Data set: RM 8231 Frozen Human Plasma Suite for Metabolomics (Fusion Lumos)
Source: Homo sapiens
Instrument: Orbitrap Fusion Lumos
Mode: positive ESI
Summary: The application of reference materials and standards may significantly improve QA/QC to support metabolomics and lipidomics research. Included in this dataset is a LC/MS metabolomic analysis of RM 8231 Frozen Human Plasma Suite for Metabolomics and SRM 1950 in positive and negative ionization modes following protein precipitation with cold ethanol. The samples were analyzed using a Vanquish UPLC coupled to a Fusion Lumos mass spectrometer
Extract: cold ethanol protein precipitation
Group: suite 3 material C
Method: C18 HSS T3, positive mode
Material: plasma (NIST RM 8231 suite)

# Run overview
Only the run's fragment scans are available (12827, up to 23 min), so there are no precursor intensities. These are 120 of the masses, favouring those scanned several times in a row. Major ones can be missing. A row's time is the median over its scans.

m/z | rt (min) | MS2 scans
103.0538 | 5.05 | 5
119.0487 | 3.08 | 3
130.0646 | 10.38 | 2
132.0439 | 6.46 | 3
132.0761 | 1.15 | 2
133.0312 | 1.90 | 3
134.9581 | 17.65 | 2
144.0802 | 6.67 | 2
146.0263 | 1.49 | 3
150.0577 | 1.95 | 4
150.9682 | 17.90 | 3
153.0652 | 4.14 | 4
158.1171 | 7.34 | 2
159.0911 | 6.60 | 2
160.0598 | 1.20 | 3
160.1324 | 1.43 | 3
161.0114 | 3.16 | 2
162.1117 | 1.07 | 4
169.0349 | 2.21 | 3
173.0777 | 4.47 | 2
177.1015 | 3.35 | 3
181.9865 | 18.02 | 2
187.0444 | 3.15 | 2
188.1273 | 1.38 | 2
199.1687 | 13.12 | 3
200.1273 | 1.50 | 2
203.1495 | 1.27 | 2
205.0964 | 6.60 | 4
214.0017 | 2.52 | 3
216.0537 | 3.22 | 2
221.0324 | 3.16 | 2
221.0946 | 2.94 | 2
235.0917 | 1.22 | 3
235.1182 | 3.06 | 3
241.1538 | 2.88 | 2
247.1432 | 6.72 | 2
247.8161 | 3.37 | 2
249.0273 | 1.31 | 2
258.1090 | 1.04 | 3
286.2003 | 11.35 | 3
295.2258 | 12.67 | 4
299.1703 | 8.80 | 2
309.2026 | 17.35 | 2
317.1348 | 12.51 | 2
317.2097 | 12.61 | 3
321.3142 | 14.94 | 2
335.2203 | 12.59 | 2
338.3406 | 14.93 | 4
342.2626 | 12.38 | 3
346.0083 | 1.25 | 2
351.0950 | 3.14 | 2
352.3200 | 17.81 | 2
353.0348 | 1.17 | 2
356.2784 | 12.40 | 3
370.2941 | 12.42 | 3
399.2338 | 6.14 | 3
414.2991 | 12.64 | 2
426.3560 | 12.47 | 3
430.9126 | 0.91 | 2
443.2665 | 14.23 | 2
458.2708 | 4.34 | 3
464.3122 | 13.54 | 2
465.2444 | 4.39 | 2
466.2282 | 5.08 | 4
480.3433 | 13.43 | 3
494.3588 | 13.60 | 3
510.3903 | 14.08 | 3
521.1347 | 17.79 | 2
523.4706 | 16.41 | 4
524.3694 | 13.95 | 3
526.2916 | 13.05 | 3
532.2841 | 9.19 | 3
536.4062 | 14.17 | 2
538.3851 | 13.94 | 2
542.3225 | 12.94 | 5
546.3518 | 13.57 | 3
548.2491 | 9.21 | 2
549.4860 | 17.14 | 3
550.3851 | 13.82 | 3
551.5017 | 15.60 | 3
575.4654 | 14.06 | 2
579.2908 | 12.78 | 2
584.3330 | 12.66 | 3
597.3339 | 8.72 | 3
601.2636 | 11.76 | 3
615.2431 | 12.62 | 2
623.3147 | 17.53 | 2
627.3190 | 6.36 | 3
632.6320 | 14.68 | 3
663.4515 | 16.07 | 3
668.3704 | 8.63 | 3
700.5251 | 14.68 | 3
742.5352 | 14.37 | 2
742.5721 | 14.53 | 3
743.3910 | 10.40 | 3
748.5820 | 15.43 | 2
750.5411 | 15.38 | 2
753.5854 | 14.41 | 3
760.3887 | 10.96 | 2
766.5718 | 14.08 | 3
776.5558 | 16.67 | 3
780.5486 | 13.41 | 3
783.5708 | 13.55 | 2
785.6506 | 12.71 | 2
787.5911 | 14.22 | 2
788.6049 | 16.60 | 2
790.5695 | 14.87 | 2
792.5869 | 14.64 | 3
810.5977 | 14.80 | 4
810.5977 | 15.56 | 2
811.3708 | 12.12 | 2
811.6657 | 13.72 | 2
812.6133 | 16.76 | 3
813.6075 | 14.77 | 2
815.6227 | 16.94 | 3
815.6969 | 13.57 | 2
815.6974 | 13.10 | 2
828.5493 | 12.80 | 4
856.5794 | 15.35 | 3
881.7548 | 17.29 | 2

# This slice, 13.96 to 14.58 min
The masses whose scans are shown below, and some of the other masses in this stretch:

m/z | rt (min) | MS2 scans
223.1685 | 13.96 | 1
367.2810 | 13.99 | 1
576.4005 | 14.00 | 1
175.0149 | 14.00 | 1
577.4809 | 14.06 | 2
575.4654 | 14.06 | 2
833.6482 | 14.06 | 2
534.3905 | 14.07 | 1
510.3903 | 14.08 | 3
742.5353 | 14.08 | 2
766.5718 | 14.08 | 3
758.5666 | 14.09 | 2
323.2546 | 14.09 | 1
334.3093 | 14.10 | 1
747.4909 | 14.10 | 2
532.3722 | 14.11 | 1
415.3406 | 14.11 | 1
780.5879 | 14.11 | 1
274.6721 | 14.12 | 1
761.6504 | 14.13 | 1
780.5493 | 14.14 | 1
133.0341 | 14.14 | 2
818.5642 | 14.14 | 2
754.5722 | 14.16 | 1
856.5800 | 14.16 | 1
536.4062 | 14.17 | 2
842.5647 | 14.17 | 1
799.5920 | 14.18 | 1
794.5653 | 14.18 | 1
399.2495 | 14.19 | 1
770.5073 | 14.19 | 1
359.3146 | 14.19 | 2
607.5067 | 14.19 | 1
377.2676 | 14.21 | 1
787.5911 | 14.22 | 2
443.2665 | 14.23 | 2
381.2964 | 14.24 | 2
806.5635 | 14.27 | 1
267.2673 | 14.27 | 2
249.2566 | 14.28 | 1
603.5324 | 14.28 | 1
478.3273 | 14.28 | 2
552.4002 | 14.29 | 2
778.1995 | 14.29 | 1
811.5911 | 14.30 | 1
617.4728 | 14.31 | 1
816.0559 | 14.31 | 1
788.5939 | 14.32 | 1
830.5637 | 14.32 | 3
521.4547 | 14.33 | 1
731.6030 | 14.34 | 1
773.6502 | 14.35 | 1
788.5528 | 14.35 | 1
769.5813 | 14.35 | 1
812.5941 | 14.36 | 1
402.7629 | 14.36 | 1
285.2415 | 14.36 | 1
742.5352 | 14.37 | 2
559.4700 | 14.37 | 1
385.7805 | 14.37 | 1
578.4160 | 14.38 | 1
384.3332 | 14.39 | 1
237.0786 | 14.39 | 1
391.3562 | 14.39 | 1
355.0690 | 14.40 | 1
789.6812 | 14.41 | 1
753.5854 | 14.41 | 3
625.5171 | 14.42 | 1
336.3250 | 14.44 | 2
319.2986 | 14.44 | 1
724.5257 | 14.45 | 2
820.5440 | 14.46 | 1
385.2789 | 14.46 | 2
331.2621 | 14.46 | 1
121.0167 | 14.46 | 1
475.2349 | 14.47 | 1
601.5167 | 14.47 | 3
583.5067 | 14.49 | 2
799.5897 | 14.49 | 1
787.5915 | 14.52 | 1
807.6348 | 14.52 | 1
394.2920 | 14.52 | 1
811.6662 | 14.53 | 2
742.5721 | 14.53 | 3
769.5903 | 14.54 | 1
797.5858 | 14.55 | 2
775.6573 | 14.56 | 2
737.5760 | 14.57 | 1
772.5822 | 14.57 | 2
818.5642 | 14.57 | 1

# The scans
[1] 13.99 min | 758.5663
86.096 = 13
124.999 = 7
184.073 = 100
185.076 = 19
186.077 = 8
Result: Level 3: PC 34:2 | C42H80NO8P | [M+H]+.
Assigned peaks: m/z 86.096 C5H12N+; m/z 124.999 C2H6O4P+; m/z 184.073 C5H15NO4P+

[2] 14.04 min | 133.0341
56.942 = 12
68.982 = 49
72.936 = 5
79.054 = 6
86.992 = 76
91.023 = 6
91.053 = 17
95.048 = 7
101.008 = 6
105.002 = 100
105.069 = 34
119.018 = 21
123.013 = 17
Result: Probably not a sample metabolite as such: magnesium adduct ion, MgC3H9O4+. Confidence 0.97.

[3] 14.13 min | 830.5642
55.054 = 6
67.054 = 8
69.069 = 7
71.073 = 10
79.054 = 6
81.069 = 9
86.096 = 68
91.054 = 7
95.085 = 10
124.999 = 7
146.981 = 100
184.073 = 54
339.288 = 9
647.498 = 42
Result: Ion C46H82NNaO8P+, likely [M+Na]+ of C46H82NO8P; structure open. Confidence 0.91. Class: Glycerophospholipids.
Assigned peaks: m/z 55.054 C4H7+; m/z 67.054 C5H7+; m/z 69.069 C5H9+; m/z 79.054 C6H7+; m/z 81.069 C6H9+; m/z 86.096 C5H12N+; m/z 91.054 C7H7+; m/z 95.085 C7H11+; m/z 146.981 C2H5NaO4P+

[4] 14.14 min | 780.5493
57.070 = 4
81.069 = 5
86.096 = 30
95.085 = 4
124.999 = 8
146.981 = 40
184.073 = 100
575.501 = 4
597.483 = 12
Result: Elutes with scan 1, and together they fit one molecule, C42H80NO8P, as [M+H]+ there and [M+Na]+ here. That would make the ion C42H80NNaO8P+.
Assigned peaks: m/z 57.070 C4H9+; m/z 81.069 C6H9+; m/z 86.096 C5H12N+; m/z 95.085 C7H11+; m/z 146.981 C2H5NaO4P+; m/z 575.501 C37H67O4+

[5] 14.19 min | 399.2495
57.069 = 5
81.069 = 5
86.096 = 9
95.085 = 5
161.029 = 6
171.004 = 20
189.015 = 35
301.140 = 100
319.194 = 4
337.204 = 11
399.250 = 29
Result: Ion C23H36NaO4+, likely [M+Na]+ of C23H36O4; structure open. Confidence 0.92.
Assigned peaks: m/z 57.069 C4H9+; m/z 81.069 C6H9+; m/z 95.085 C7H11+; m/z 189.015 C8H6NaO4+; m/z 301.140 C16H22NaO4+; m/z 399.250 precursor
Candidates for C23H36O4 [M+Na]+, with the chance of each: 2-O-heptan-2-yl 1-O-octyl benzene-1,2-dicarboxylate, CCCCCCCCOC(=O)c1ccccc1C(=O)OC(C)CCCCC (0.06); CCCCCCCCOC(=O)c1ccccc1C(=O)OC(C(C)C)C(C)C (0.06); 2-O-heptan-4-yl 1-O-octyl benzene-1,2-dicarboxylate, CCCCCCCCOC(=O)c1ccccc1C(=O)OC(CCC)CCC (0.05); 1-O-heptyl 2-O-octyl benzene-1,2-dicarboxylate, CCCCCCCCOC(=O)c1ccccc1C(=O)OCCCCCCC (in silico) (0.04); CCCCCCCCOC(=O)c1ccccc1C(=O)OC(C)CCC(C)C (0.03); none of these (0.76)

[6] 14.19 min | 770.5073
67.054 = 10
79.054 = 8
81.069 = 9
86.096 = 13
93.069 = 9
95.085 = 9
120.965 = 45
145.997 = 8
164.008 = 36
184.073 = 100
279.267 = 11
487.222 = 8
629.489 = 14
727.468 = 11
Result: Ion formula probably C43H74NNaO7P+. Another ion of the same compound would help confirm this. Confidence 0.82.
Assigned peaks: m/z 67.054 C5H7+; m/z 79.054 C6H7+; m/z 81.069 C6H9+; m/z 86.096 C5H12N+; m/z 93.069 C7H9+; m/z 95.085 C7H11+; m/z 145.997 C2H6NNaO3P+; m/z 164.008 C2H8NNaO4P+; m/z 629.489 C39H68NO3P+•

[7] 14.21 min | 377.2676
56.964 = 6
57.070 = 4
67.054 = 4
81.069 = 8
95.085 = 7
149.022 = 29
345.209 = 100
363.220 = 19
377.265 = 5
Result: Comes out with scan 5, and the two masses fit one molecule, C23H36O4, as [M+Na]+ there and [M+H]+ here. The ion is then C23H37O4+.

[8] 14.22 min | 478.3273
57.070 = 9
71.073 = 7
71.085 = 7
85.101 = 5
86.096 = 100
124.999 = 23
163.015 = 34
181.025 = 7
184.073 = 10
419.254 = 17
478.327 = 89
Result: A weak lead: LPC 16:0, C24H50NO7P, [M+H-H2O]+. Confidence 0.56.
Assigned peaks: m/z 57.070 C4H9+; m/z 71.085 C5H11+; m/z 85.101 C6H13+; m/z 86.096 C5H12N+; m/z 124.999 C2H6O4P+; m/z 163.015 C5H8O4P+; m/z 181.025 C5H10O5P+; m/z 184.073 C5H15NO4P+; m/z 419.254 C21H40O6P+; m/z 478.327 precursor

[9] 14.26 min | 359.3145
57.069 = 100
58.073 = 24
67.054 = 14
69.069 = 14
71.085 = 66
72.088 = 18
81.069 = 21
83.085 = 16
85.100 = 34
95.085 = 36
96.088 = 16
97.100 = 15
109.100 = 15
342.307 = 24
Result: Lipid MG 18:0 (C21H42O4, [M+H]+), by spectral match.
Assigned peaks: m/z 57.069 C4H9+; m/z 67.054 C5H7+; m/z 69.069 C5H9+; m/z 71.085 C5H11+; m/z 81.069 C6H9+; m/z 83.085 C6H11+; m/z 85.100 C6H13+; m/z 95.085 C7H11+; m/z 97.100 C7H13+; m/z 109.100 C8H13+

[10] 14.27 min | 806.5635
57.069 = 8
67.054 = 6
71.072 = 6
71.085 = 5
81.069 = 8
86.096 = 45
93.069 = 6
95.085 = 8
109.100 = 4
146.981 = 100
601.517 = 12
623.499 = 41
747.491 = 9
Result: Ion C44H82NNaO8P+, likely [M+Na]+ of C44H82NO8P; structure open. Confidence 0.82.
Assigned peaks: m/z 57.069 C4H9+; m/z 67.054 C5H7+; m/z 71.085 C5H11+; m/z 81.069 C6H9+; m/z 86.096 C5H12N+; m/z 93.069 C7H9+; m/z 95.085 C7H11+; m/z 109.100 C8H13+; m/z 146.981 C2H5NaO4P+; m/z 747.491 C41H73NaO8P+

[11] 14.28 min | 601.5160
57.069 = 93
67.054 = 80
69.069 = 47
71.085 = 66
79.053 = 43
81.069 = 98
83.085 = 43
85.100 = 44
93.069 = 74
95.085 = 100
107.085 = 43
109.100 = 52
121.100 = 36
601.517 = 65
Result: Ion C39H69O4+, likely [M+H-H2O]+ of C39H70O5; structure open. Confidence 0.89. Class: Glycerolipids.
Assigned peaks: m/z 57.069 C4H9+; m/z 67.054 C5H7+; m/z 69.069 C5H9+; m/z 71.085 C5H11+; m/z 79.053 C6H7+; m/z 81.069 C6H9+; m/z 83.085 C6H11+; m/z 85.100 C6H13+; m/z 93.069 C7H9+; m/z 95.085 C7H11+; m/z 107.085 C8H11+; m/z 109.100 C8H13+; m/z 121.100 C9H13+; m/z 601.517 precursor

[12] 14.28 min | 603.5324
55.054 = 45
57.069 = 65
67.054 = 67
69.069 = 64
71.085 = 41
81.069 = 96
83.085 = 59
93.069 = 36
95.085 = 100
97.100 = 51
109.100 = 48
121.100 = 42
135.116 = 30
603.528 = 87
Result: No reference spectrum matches. No formula scored well. By mass alone: 135.116 C10H15+, 121.100 C9H13+, 109.100 C8H13+, 97.100 C7H13+, 95.085 C7H11+, 93.069 C7H9+, 83.085 C6H11+, 81.069 C6H9+, 71.085 C5H11+, 69.069 C5H9+, 67.054 C5H7+, 57.069 C4H9+, 55.054 C4H7+.

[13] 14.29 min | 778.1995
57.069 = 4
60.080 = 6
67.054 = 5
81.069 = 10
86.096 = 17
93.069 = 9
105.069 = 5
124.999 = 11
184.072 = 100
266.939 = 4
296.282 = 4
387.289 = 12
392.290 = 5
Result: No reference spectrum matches. No formula scored well. By mass alone: 93.069 C7H9+, 86.096 C5H12N+, 81.069 C6H9+, 60.080 C3H10N+.

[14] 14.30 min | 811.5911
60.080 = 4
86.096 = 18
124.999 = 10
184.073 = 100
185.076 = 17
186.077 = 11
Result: Ion formula probably C43H85N2NaO8P+. Another ion of the same compound would help confirm this. Confidence 0.71.
Assigned peaks: m/z 60.080 C3H10N+; m/z 86.096 C5H12N+

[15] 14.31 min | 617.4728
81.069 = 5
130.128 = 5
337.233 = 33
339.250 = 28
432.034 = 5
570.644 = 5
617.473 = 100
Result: Ion formula probably C36H66NaO6+. Confidence 0.60.
Assigned peaks: m/z 81.069 C6H9+; m/z 337.233 C18H34NaO4+; m/z 339.250 C20H35O4+; m/z 617.473 precursor

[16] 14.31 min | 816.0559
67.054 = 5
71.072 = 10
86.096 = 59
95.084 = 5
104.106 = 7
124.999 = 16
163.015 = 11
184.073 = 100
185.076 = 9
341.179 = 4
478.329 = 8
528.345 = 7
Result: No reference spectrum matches. No formula scored well. By mass alone: 104.106 C5H14NO+, 86.096 C5H12N+.

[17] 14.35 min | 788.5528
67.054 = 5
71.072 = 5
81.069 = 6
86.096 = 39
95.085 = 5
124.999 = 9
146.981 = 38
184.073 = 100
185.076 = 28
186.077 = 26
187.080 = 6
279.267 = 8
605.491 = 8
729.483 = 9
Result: Ion formula probably C44H80NNaO7P+. Confidence 0.89.
Assigned peaks: m/z 67.054 C5H7+; m/z 81.069 C6H9+; m/z 86.096 C5H12N+; m/z 95.085 C7H11+; m/z 146.981 C2H5NaO4P+; m/z 605.491 C41H65O3+

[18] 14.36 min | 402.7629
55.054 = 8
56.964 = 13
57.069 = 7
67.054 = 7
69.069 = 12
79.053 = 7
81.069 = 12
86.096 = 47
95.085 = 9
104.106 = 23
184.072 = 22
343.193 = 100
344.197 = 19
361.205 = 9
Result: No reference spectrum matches. No formula scored well. By mass alone: 104.106 C5H14NO+, 95.085 C7H11+, 86.096 C5H12N+, 81.069 C6H9+, 79.053 C6H7+, 69.069 C5H9+, 67.054 C5H7+, 57.069 C4H9+, 55.054 C4H7+. Commonly read as 104.106 (choline), though other structures fit.

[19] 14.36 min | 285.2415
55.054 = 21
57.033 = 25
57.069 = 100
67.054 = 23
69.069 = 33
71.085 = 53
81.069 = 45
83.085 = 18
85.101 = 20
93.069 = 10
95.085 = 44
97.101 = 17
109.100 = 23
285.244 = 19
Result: Ion C17H33O3+, likely [M+H-H2O]+ of C17H34O4; structure open. Confidence 0.84.
Assigned peaks: m/z 55.054 C4H7+; m/z 57.033 C3H5O+; m/z 57.069 C4H9+; m/z 67.054 C5H7+; m/z 69.069 C5H9+; m/z 71.085 C5H11+; m/z 81.069 C6H9+; m/z 83.085 C6H11+; m/z 85.101 C6H13+; m/z 93.069 C7H9+; m/z 95.085 C7H11+; m/z 97.101 C7H13+; m/z 109.100 C8H13+; m/z 285.244 precursor

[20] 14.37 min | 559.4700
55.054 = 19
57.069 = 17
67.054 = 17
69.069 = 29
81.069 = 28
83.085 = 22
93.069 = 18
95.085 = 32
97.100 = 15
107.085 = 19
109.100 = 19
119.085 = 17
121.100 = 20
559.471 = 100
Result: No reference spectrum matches. No formula scored well. By mass alone: 121.100 C9H13+, 119.085 C9H11+, 109.100 C8H13+, 107.085 C8H11+, 97.100 C7H13+, 95.085 C7H11+, 93.069 C7H9+, 83.085 C6H11+, 81.069 C6H9+, 69.069 C5H9+, 67.054 C5H7+, 57.069 C4H9+, 55.054 C4H7+.

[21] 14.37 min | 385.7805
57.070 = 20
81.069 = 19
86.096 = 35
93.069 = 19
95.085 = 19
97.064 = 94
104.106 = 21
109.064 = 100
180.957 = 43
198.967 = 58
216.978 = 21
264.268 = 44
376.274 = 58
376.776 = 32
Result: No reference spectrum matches. No formula scored well. By mass alone: 109.064 C7H9O+, 104.106 C5H14NO+, 97.064 C6H9O+, 95.085 C7H11+, 93.069 C7H9+, 86.096 C5H12N+, 81.069 C6H9+, 57.070 C4H9+. Commonly read as 104.106 (choline), though other structures fit.

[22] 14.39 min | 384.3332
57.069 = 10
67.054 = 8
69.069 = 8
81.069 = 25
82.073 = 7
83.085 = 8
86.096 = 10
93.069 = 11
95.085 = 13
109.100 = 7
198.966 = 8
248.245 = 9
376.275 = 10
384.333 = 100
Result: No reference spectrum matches. No formula scored well. By mass alone: 109.100 C8H13+, 95.085 C7H11+, 93.069 C7H9+, 86.096 C5H12N+, 83.085 C6H11+, 81.069 C6H9+, 69.069 C5H9+, 67.054 C5H7+, 57.069 C4H9+.

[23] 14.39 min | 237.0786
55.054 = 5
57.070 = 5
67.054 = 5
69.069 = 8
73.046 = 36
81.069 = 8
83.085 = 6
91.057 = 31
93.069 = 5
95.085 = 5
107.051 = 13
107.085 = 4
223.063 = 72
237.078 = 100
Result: Reads as siloxane background ion. Confidence 0.95.

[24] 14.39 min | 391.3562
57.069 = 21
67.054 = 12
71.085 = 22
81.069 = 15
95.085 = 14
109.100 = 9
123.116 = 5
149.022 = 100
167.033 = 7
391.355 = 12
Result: The ion is C26H47O2+. Some main peaks are unassigned, so the spectrum may be mixed.

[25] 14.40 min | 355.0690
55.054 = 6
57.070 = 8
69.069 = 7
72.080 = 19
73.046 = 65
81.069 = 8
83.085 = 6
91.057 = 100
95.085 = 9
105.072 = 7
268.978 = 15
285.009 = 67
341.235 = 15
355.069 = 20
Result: Reads as metal adduct ion. Confidence 0.97.

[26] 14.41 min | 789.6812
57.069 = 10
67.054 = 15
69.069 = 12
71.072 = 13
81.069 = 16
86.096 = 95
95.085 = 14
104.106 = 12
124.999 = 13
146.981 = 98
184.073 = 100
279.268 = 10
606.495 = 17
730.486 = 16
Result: A weak lead: SM 40:0;O2, C45H93N2O6P, [M+H]+. Confidence 0.51.
Assigned peaks: m/z 57.069 C4H9+; m/z 67.054 C5H7+; m/z 69.069 C5H9+; m/z 81.069 C6H9+; m/z 86.096 C5H12N+; m/z 95.085 C7H11+; m/z 104.106 C5H14NO+; m/z 124.999 C2H6O4P+; m/z 184.073 C5H15NO4P+

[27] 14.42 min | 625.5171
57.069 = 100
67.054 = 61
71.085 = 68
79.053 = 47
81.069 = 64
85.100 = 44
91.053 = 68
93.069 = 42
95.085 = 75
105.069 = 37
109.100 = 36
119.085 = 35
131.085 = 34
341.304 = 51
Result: Ion C41H69O4+, likely [M+H-H2O]+ of C41H70O5; structure open. Confidence 0.88. Class: Glycerolipids.
Assigned peaks: m/z 57.069 C4H9+; m/z 67.054 C5H7+; m/z 71.085 C5H11+; m/z 79.053 C6H7+; m/z 81.069 C6H9+; m/z 85.100 C6H13+; m/z 91.053 C7H7+; m/z 93.069 C7H9+; m/z 95.085 C7H11+; m/z 105.069 C8H9+; m/z 109.100 C8H13+; m/z 119.085 C9H11+; m/z 131.085 C10H11+

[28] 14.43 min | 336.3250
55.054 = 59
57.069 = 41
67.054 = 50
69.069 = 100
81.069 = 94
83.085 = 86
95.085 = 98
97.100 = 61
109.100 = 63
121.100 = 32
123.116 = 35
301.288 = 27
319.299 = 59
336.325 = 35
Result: A weak lead: FA 22:2 amide, C22H41NO, [M+H]+. Confidence 0.61.
Assigned peaks: m/z 55.054 C4H7+; m/z 57.069 C4H9+; m/z 67.054 C5H7+; m/z 69.069 C5H9+; m/z 81.069 C6H9+; m/z 83.085 C6H11+; m/z 95.085 C7H11+; m/z 97.100 C7H13+; m/z 109.100 C8H13+; m/z 121.100 C9H13+; m/z 123.116 C9H15+; m/z 301.288 C22H37+; m/z 336.325 precursor

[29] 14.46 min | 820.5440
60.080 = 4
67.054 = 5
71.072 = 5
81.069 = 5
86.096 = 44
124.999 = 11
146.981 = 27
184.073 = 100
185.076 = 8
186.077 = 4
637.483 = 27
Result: Ion formula probably C44H80NNaO9P+. Another ion of the same compound would help confirm this. Confidence 0.67.
Assigned peaks: m/z 60.080 C3H10N+; m/z 67.054 C5H7+; m/z 81.069 C6H9+; m/z 86.096 C5H12N+; m/z 146.981 C2H5NaO4P+

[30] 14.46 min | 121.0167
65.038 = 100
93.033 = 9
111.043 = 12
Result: Reads as inorganic or metal-containing ion. A better scan would help confirm this. Confidence 0.78.

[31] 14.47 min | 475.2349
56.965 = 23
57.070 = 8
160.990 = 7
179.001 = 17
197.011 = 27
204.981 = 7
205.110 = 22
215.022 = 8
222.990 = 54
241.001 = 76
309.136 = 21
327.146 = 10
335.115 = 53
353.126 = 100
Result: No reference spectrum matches. No formula scored well. By mass alone: 57.070 C4H9+.

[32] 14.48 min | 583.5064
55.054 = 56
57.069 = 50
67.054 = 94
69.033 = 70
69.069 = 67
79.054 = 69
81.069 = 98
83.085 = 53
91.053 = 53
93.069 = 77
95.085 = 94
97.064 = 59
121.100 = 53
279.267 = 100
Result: The ion is C39H67O3+. Another ion of the same compound would help confirm this. Confidence 0.95.
Assigned peaks: m/z 55.054 C4H7+; m/z 57.069 C4H9+; m/z 67.054 C5H7+; m/z 69.033 C4H5O+; m/z 69.069 C5H9+; m/z 79.054 C6H7+; m/z 81.069 C6H9+; m/z 83.085 C6H11+; m/z 91.053 C7H7+; m/z 93.069 C7H9+; m/z 95.085 C7H11+; m/z 97.064 C6H9O+; m/z 121.100 C9H13+

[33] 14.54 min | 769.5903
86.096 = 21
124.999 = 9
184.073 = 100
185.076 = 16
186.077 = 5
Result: Likely the lipid PC O-36:4 (C44H82NO7P, [M+H]+). The selected precursor is its M+1 isotope peak. Confidence 0.81.

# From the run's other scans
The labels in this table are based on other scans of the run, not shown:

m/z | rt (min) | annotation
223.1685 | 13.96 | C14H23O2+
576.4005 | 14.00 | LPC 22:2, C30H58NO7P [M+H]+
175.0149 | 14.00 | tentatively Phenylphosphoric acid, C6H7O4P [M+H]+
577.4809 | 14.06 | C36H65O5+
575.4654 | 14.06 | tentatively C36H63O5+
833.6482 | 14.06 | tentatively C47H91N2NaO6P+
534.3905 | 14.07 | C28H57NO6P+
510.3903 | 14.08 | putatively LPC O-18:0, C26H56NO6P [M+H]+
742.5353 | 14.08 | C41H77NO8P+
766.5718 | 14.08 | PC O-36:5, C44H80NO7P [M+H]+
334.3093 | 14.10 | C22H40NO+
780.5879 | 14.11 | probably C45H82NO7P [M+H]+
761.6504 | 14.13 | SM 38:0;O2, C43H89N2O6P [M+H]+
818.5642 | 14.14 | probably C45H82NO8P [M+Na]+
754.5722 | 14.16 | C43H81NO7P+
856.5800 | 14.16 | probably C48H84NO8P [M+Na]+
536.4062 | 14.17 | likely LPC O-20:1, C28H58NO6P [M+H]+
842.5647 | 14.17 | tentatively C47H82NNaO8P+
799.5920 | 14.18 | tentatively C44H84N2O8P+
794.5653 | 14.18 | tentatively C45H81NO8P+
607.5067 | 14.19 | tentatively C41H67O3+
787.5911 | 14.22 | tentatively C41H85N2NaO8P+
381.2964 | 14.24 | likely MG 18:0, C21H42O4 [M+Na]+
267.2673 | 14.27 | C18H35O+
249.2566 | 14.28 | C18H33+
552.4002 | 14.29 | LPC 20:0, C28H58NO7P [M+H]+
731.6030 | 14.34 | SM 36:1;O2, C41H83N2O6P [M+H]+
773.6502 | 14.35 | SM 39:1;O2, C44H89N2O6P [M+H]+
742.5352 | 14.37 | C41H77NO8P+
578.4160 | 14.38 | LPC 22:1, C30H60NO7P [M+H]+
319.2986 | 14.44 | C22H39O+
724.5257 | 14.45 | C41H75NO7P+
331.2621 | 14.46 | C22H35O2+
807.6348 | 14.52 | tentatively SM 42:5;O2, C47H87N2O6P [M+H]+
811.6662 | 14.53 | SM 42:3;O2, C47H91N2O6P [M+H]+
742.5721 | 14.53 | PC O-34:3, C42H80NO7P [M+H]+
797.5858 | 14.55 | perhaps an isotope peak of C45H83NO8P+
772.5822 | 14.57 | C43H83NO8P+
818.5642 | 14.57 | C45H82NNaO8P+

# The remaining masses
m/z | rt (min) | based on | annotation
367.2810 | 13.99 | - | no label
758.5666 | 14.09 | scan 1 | PC 34:2, C42H80NO8P [M+H]+
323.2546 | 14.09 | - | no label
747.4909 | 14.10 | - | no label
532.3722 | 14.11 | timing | probably [M+Na]+ of the molecule that gives 510.3903 (putatively LPC O-18:0)
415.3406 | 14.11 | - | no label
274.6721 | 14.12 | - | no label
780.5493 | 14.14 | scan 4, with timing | probably [M+Na]+ of the molecule that gives 758.5666 (PC 34:2)
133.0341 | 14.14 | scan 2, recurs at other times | probably a magnesium adduct ion (perhaps background, or a peak's tail)
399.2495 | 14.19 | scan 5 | probably C23H36O4 [M+Na]+
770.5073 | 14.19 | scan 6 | tentatively C43H74NNaO7P+
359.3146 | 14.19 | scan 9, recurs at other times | putatively MG 18:0, C21H42O4 [M+H]+ (perhaps background, or a peak's tail)
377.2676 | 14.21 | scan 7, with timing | probably [M+H]+ of the molecule that gives 399.2495 (C23H36O4)
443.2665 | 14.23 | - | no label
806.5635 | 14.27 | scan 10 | probably C44H82NO8P [M+Na]+
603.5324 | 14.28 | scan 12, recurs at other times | no label (perhaps background, or a peak's tail)
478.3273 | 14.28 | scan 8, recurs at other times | tentatively LPC 16:0, C24H50NO7P [M+H-H2O]+ (perhaps background, or a peak's tail)
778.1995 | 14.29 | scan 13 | no label
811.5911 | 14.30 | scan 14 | tentatively C43H85N2NaO8P+
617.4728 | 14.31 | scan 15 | tentatively C36H66NaO6+
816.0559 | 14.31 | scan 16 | no label
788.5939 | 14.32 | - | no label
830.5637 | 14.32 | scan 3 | probably C46H82NO8P [M+Na]+
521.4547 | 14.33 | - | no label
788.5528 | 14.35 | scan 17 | tentatively C44H80NNaO7P+
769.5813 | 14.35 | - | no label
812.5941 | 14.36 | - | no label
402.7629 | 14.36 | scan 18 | no label
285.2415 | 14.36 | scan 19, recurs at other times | probably C17H34O4 [M+H-H2O]+ (perhaps background, or a peak's tail)
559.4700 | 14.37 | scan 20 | no label
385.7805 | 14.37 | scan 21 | no label
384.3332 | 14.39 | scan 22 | no label
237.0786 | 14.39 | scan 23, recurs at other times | probably a siloxane background ion (perhaps background, or a peak's tail)
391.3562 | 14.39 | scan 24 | probably C26H47O2+ (the spectrum may be mixed)
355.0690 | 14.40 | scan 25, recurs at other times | probably a metal adduct ion (perhaps background, or a peak's tail)
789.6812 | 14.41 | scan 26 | tentatively SM 40:0;O2, C45H93N2O6P [M+H]+
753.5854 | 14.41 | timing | probably [M+Na]+ of the molecule that gives 731.6030 (SM 36:1;O2)
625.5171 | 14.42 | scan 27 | probably C41H70O5 [M+H-H2O]+
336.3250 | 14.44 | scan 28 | tentatively FA 22:2 amide, C22H41NO [M+H]+, usually a lab contaminant
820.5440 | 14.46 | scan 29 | tentatively C44H80NNaO9P+
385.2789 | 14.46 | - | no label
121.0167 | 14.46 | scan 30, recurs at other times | probably an inorganic or metal-containing ion (perhaps background, or a peak's tail)
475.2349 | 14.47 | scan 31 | no label
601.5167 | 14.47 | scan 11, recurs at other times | probably C39H70O5 [M+H-H2O]+ (perhaps background, or a peak's tail)
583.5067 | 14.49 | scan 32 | probably C39H67O3+
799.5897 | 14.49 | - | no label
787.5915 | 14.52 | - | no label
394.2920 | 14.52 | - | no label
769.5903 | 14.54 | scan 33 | perhaps an isotope peak of C44H83NO7P+
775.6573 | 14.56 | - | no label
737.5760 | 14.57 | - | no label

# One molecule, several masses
- At 14.08 min, 2 masses probably come from one molecule, putatively LPC O-18:0 (C26H56NO6P): 510.3903 [M+H]+ and 532.3722 [M+Na]+.
- At 14.09 min, 2 masses probably come from one molecule, PC 34:2 (C42H80NO8P): 758.5666 [M+H]+ and 780.5493 [M+Na]+.
- At 14.19 min, 2 masses probably come from one molecule, C23H36O4: 399.2495 [M+Na]+ and 377.2676 [M+H]+.
- At 14.34 min, 2 masses probably come from one molecule, SM 36:1;O2 (C41H83N2O6P): 731.6030 [M+H]+ and 753.5854 [M+Na]+.